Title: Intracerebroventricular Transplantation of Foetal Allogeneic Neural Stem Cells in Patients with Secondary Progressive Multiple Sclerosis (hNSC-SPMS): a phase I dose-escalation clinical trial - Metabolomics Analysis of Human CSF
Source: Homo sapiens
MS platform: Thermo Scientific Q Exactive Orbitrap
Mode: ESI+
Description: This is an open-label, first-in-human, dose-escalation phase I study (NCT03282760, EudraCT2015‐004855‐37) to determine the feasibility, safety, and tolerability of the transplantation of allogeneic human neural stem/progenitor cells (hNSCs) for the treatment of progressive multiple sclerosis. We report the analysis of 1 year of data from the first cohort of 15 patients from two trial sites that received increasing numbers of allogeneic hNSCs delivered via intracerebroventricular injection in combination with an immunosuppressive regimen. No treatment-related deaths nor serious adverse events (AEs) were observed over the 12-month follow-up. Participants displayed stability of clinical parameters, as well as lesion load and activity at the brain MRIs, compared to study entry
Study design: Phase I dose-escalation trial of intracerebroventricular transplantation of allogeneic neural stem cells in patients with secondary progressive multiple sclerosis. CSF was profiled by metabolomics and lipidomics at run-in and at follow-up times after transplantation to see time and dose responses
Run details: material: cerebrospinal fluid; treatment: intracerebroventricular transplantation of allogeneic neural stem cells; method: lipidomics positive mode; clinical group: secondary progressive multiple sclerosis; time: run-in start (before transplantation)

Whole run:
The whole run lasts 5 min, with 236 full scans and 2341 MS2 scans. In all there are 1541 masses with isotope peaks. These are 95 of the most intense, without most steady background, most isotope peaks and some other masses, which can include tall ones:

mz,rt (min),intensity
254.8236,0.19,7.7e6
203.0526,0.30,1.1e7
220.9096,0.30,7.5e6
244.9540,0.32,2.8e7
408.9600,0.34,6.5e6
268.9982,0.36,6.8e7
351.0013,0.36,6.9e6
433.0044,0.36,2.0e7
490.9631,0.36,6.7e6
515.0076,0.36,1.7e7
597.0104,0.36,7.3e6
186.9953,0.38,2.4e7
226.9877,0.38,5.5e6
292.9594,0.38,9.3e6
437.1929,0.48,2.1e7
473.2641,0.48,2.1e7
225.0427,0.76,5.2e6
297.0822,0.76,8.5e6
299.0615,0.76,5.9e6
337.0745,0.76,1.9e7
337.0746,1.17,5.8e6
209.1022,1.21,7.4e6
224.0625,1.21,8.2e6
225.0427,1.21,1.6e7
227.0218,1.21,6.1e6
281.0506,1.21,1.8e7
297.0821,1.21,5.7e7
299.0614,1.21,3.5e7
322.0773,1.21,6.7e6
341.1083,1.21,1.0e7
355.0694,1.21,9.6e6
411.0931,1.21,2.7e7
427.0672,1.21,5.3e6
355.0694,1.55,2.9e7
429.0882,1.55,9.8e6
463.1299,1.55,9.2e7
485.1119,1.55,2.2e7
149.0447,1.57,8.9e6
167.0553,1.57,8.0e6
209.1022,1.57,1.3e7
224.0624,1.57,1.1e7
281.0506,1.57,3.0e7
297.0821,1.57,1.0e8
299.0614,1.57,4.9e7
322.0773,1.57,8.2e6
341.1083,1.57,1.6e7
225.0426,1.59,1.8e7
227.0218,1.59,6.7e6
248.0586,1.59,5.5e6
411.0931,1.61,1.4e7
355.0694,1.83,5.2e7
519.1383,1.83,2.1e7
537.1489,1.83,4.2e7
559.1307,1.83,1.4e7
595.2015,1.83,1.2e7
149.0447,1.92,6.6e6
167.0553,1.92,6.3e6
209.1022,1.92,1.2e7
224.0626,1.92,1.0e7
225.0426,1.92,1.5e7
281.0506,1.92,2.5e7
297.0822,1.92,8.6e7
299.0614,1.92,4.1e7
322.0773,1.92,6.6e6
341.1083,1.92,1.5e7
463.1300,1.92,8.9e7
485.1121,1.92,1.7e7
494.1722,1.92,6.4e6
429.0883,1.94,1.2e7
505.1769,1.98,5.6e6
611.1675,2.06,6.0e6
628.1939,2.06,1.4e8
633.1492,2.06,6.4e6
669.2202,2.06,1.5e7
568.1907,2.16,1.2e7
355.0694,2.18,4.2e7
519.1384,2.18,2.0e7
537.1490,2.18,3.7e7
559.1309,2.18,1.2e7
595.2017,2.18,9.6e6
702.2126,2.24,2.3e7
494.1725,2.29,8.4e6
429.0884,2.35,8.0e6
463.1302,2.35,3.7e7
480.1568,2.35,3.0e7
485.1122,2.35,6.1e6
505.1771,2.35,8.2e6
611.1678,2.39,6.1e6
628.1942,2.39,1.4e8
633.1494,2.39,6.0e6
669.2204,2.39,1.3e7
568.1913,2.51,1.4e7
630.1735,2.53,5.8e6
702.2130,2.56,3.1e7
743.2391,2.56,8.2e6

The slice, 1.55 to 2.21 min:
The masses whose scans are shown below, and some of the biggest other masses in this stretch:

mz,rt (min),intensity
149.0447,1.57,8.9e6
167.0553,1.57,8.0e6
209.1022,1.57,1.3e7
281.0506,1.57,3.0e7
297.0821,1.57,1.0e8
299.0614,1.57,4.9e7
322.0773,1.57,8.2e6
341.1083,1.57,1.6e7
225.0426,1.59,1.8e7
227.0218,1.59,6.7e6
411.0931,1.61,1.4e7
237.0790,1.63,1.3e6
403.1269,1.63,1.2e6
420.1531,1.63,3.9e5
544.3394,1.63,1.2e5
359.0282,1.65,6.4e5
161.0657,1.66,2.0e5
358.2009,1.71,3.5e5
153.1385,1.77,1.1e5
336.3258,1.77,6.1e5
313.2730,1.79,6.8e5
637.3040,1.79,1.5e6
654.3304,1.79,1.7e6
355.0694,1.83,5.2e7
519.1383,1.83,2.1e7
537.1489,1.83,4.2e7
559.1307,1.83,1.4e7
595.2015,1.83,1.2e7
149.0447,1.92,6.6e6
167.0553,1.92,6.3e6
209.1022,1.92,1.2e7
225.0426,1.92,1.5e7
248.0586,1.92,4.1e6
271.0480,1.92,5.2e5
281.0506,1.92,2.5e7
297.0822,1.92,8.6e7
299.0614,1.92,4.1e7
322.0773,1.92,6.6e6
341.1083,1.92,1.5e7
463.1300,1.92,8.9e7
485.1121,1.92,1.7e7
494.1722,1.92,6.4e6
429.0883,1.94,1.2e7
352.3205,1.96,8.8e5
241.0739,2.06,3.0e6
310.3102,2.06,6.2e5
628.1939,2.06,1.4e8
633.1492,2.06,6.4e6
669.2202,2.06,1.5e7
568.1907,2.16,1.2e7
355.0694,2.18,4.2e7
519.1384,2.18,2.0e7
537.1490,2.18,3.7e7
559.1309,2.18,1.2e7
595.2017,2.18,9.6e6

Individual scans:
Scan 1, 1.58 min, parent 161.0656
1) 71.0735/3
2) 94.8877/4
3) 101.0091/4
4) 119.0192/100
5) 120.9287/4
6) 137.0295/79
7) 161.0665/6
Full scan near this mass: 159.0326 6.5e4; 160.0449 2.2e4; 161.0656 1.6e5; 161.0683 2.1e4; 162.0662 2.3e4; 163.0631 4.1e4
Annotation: Likely magnesium adduct ion: MgC5H13O4+.

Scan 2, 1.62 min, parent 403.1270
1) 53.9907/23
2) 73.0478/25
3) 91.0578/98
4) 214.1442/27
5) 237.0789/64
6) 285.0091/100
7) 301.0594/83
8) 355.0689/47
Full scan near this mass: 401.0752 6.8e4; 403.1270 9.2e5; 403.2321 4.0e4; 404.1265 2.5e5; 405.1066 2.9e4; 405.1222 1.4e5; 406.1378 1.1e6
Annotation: Likely siloxane background ion.

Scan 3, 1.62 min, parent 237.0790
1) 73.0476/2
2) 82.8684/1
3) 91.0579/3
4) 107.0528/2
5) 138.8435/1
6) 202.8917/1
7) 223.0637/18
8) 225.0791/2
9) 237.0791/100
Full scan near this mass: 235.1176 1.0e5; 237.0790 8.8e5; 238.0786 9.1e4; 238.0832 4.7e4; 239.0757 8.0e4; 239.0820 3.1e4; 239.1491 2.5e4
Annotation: Likely siloxane background ion.

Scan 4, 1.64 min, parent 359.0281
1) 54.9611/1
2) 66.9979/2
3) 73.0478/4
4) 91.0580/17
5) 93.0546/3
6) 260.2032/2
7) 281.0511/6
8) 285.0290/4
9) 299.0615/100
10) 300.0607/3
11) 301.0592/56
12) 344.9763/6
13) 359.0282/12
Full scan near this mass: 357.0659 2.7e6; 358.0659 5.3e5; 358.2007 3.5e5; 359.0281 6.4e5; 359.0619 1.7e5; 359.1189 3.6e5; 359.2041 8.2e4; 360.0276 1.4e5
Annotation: Likely siloxane background ion. The spectrum may be mixed.

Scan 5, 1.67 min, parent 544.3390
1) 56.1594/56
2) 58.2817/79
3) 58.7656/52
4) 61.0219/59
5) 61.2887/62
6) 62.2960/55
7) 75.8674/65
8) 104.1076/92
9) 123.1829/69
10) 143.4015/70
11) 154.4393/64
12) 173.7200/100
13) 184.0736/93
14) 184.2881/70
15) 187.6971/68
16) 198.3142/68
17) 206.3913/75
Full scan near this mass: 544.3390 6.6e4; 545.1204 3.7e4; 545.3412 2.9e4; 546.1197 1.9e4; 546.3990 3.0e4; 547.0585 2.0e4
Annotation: Composition C28H51NO7P+; not identified further. Some main peaks are unassigned, so the spectrum may be mixed.

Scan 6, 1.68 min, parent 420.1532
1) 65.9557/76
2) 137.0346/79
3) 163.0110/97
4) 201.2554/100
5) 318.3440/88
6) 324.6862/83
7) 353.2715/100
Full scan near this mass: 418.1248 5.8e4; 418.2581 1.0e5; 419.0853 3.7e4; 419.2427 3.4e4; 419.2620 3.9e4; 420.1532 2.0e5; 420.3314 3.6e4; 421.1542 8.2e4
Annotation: Tentative composition C21H23N3NaO5+. This scan alone may not settle the call. Some main peaks are unassigned, so the spectrum may be mixed.

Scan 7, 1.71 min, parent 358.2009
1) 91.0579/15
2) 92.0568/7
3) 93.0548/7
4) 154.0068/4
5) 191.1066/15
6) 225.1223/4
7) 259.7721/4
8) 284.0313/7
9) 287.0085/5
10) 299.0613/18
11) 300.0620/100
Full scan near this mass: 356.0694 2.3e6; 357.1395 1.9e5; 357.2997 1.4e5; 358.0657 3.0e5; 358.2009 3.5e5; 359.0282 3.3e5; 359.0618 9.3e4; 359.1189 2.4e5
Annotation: Composition C21H28NO4+; not identified further. Some main peaks are unassigned, so the spectrum may be mixed. The spectrum may be mixed.

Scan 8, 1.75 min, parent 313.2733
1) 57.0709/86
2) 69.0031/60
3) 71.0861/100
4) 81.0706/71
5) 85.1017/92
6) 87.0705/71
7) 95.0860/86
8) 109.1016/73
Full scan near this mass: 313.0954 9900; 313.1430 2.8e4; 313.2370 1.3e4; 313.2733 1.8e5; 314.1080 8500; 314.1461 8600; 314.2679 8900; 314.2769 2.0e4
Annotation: Ion C19H37O3+, likely [M+H]+ of C19H36O3; structure open.
Assigned peaks:
  m/z 109.1016 C8H13+
  m/z 95.0860 C7H11+
  m/z 85.1017 C6H13+
  m/z 81.0706 C6H9+
  m/z 71.0861 C5H11+
  m/z 57.0709 C4H9+

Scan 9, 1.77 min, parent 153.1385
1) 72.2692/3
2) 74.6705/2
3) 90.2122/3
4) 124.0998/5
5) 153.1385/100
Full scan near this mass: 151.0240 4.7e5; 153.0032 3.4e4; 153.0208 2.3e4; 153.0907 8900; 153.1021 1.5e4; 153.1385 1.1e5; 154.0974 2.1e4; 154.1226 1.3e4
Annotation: Composition C9H17N2+; not identified further. This scan alone may not settle the call.

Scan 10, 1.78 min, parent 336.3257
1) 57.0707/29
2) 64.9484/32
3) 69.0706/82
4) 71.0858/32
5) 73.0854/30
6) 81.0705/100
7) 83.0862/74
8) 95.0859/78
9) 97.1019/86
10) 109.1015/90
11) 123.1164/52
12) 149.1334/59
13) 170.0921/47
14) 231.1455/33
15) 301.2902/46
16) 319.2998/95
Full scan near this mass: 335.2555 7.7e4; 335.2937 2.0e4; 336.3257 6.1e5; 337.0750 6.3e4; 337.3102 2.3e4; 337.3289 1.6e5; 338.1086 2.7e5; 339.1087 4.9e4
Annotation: Composition C22H42NO+; not identified further.
Assigned peaks:
  m/z 319.2998 C22H39O+ (loss of NH3)
  m/z 301.2902 C22H37+ (loss of H2O + NH3)
  m/z 149.1334 C11H17+
  m/z 123.1164 C9H15+
  m/z 109.1015 C8H13+
  m/z 97.1019 C7H13+
  m/z 95.0859 C7H11+
  m/z 83.0862 C6H11+
  m/z 81.0705 C6H9+
  m/z 71.0858 C5H11+
  m/z 69.0706 C5H9+
  m/z 57.0707 C4H9+

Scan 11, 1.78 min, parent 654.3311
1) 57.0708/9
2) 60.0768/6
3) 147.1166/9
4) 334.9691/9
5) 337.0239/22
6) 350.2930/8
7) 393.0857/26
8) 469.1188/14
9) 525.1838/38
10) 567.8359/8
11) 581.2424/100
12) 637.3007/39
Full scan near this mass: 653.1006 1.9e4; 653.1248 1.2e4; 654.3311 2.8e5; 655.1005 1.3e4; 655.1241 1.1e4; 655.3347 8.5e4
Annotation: [M+NH4]+ of C33H50O8P2; best candidate, uncertain: CC(C)(C)c1ccc(OP2(=O)OCC3(CO2)COP(=O)(Oc2ccc(C(C)(C)C)cc2C(C)(C)C)OC3)c(C(C)(C)C)c1. Likely class: Organic phosphoric acids and derivatives.
Possible structures for C33H50O8P2 [M+NH4]+ (probability):
  0.65 CC(C)(C)c1ccc(OP2(=O)OCC3(CO2)COP(=O)(Oc2ccc(C(C)(C)C)cc2C(C)(C)C)OC3)c(C(C)(C)C)c1
  0.35 not listed
Assigned peaks:
  m/z 581.2424 C29H43O8P2+ (loss of C4H11N)
  m/z 525.1838 C25H35O8P2+
  m/z 469.1188 C21H27O8P2+
  m/z 393.0857 C15H23O8P2+
  m/z 350.2930 C18H40NO5+
  m/z 337.0239 C11H15O8P2+
  m/z 147.1166 C11H15+
  m/z 57.0708 C4H9+

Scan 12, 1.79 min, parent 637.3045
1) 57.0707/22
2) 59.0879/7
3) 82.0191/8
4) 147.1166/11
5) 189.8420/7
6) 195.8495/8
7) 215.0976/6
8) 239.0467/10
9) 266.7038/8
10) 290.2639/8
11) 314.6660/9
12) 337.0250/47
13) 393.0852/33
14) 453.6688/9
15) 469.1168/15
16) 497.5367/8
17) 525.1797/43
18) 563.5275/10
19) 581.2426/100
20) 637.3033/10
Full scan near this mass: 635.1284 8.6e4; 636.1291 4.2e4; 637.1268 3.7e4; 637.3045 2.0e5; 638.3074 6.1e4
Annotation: Elutes with scan 11, and the two masses fit one molecule, C33H50O8P2, as [M+NH4]+ there and [M+H]+ here. That would make the ion C33H51O8P2+.
Assigned peaks:
  m/z 637.3033 precursor
  m/z 581.2426 C29H43O8P2+ (loss of C4H8)
  m/z 525.1797 C25H35O8P2+
  m/z 337.0250 C11H15O8P2+
  m/z 239.0467 C11H12O4P+
  m/z 215.0976 C7H21O3P2+
  m/z 147.1166 C11H15+
  m/z 57.0707 C4H9+

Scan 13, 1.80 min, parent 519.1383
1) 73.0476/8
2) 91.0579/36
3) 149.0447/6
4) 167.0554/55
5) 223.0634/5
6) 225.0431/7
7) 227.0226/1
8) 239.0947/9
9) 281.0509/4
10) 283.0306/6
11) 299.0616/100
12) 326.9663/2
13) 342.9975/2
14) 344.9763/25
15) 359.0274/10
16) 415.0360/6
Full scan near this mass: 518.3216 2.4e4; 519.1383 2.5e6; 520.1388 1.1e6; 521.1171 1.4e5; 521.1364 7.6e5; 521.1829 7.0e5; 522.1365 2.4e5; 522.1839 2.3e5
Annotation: Likely siloxane background ion.

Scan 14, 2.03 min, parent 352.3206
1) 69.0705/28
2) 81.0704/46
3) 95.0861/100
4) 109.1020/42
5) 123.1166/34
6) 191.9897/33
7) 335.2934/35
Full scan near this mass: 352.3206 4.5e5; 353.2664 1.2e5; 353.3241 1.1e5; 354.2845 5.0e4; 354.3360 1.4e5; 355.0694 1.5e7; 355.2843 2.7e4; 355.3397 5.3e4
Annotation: Composition C22H42NO2+; not identified further.
Assigned peaks:
  m/z 123.1166 C9H15+
  m/z 109.1020 C8H13+
  m/z 95.0861 C7H11+
  m/z 81.0704 C6H9+
  m/z 69.0705 C5H9+

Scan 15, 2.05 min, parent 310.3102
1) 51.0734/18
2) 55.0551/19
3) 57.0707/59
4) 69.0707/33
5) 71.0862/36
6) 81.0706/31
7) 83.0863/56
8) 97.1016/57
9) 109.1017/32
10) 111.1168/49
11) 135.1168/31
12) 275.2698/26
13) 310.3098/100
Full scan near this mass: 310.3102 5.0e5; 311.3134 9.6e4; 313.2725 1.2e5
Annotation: Composition C20H40NO+; not identified further.
Assigned peaks:
  m/z 310.3098 precursor
  m/z 135.1168 C10H15+
  m/z 111.1168 C8H15+
  m/z 109.1017 C8H13+
  m/z 97.1016 C7H13+
  m/z 83.0863 C6H11+
  m/z 81.0706 C6H9+
  m/z 71.0862 C5H11+
  m/z 69.0707 C5H9+
  m/z 57.0707 C4H9+
  m/z 55.0551 C4H7+

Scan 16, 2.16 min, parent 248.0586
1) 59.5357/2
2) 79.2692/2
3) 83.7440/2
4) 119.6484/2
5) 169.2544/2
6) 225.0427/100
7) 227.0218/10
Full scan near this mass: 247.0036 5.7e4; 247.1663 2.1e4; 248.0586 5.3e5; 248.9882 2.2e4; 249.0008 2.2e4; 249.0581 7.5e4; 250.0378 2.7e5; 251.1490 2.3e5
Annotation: Likely siloxane background ion.

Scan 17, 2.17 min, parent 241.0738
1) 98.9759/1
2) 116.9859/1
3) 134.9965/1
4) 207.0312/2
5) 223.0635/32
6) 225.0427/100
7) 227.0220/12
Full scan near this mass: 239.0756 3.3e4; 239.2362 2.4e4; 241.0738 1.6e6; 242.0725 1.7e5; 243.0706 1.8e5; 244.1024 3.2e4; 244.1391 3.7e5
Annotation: Likely siloxane background ion.

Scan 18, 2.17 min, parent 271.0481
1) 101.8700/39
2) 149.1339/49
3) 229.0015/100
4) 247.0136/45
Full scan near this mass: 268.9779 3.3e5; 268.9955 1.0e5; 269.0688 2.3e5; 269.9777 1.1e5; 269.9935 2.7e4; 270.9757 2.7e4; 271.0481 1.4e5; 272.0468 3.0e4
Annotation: Tentative composition C11H12ClN2O4+. This ion alone may not settle the call.

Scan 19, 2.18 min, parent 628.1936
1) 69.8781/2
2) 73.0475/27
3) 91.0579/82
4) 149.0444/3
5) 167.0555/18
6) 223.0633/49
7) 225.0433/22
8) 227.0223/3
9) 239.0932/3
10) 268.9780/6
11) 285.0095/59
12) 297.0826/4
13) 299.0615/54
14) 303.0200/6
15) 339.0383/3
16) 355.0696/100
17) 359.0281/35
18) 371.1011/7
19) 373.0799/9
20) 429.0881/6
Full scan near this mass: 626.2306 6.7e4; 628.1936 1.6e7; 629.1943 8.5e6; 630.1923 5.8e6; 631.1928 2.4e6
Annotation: Likely siloxane background ion.

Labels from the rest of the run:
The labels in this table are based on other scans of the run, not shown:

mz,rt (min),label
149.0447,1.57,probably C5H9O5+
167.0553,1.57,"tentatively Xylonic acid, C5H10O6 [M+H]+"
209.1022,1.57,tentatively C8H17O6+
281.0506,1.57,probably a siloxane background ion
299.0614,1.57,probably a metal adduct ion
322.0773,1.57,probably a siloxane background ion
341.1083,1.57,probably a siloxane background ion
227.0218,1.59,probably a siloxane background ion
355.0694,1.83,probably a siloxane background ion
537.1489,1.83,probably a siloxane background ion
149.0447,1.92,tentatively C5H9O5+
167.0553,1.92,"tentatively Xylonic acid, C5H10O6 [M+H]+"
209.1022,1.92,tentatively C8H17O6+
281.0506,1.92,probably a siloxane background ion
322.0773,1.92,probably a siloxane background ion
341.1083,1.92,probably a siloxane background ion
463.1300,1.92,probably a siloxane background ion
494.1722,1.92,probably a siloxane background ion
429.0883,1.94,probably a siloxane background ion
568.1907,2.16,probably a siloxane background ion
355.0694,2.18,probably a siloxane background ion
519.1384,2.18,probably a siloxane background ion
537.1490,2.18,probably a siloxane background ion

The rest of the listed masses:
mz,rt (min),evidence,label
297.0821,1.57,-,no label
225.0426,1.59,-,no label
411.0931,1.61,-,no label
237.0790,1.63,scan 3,probably a siloxane background ion
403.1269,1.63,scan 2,probably a siloxane background ion
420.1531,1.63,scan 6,tentatively C21H23N3NaO5+ (the spectrum may be mixed)
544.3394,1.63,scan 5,probably C28H51NO7P+ (the spectrum may be mixed)
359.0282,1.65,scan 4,probably a siloxane background ion
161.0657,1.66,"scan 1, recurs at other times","probably a magnesium adduct ion (perhaps background, or a peak's tail)"
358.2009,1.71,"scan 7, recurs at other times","probably C21H28NO4+ (the spectrum may be mixed) (perhaps background, or a peak's tail)"
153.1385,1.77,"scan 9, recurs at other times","probably C9H17N2+ (perhaps background, or a peak's tail)"
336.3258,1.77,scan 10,C22H42NO+
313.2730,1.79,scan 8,probably C19H36O3 [M+H]+
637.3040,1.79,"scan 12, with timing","probably [M+H]+ of the molecule that gives 654.3304 (C33H50O8P2), usually a lab contaminant"
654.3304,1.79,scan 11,"tentatively CC(C)(C)c1ccc(OP2(=O)OCC3(CO2)COP(=O)(Oc2ccc(C(C)(C)C)cc2C(C)(C)C)OC3)c(C(C)(C)C)c1, C33H50O8P2 [M+NH4]+, usually a lab contaminant"
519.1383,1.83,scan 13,probably a siloxane background ion
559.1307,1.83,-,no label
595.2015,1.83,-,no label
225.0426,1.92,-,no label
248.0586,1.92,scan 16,probably a siloxane background ion
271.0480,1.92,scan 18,tentatively C11H12ClN2O4+
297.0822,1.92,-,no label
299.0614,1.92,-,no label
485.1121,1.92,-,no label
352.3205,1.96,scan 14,C22H42NO2+
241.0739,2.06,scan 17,probably a siloxane background ion
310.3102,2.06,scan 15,C20H40NO+
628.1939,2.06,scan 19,probably a siloxane background ion
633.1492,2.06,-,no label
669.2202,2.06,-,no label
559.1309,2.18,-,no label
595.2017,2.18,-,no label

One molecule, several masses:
- At 1.79 min, 2 masses probably come from one molecule, tentatively CC(C)(C)c1ccc(OP2(=O)OCC3(CO2)COP(=O)(Oc2ccc(C(C)(C)C)cc2C(C)(C)C)OC3)c(C(C)(C)C)c1 (C33H50O8P2), usually a lab contaminant: 654.3304 [M+NH4]+ and 637.3040 [M+H]+.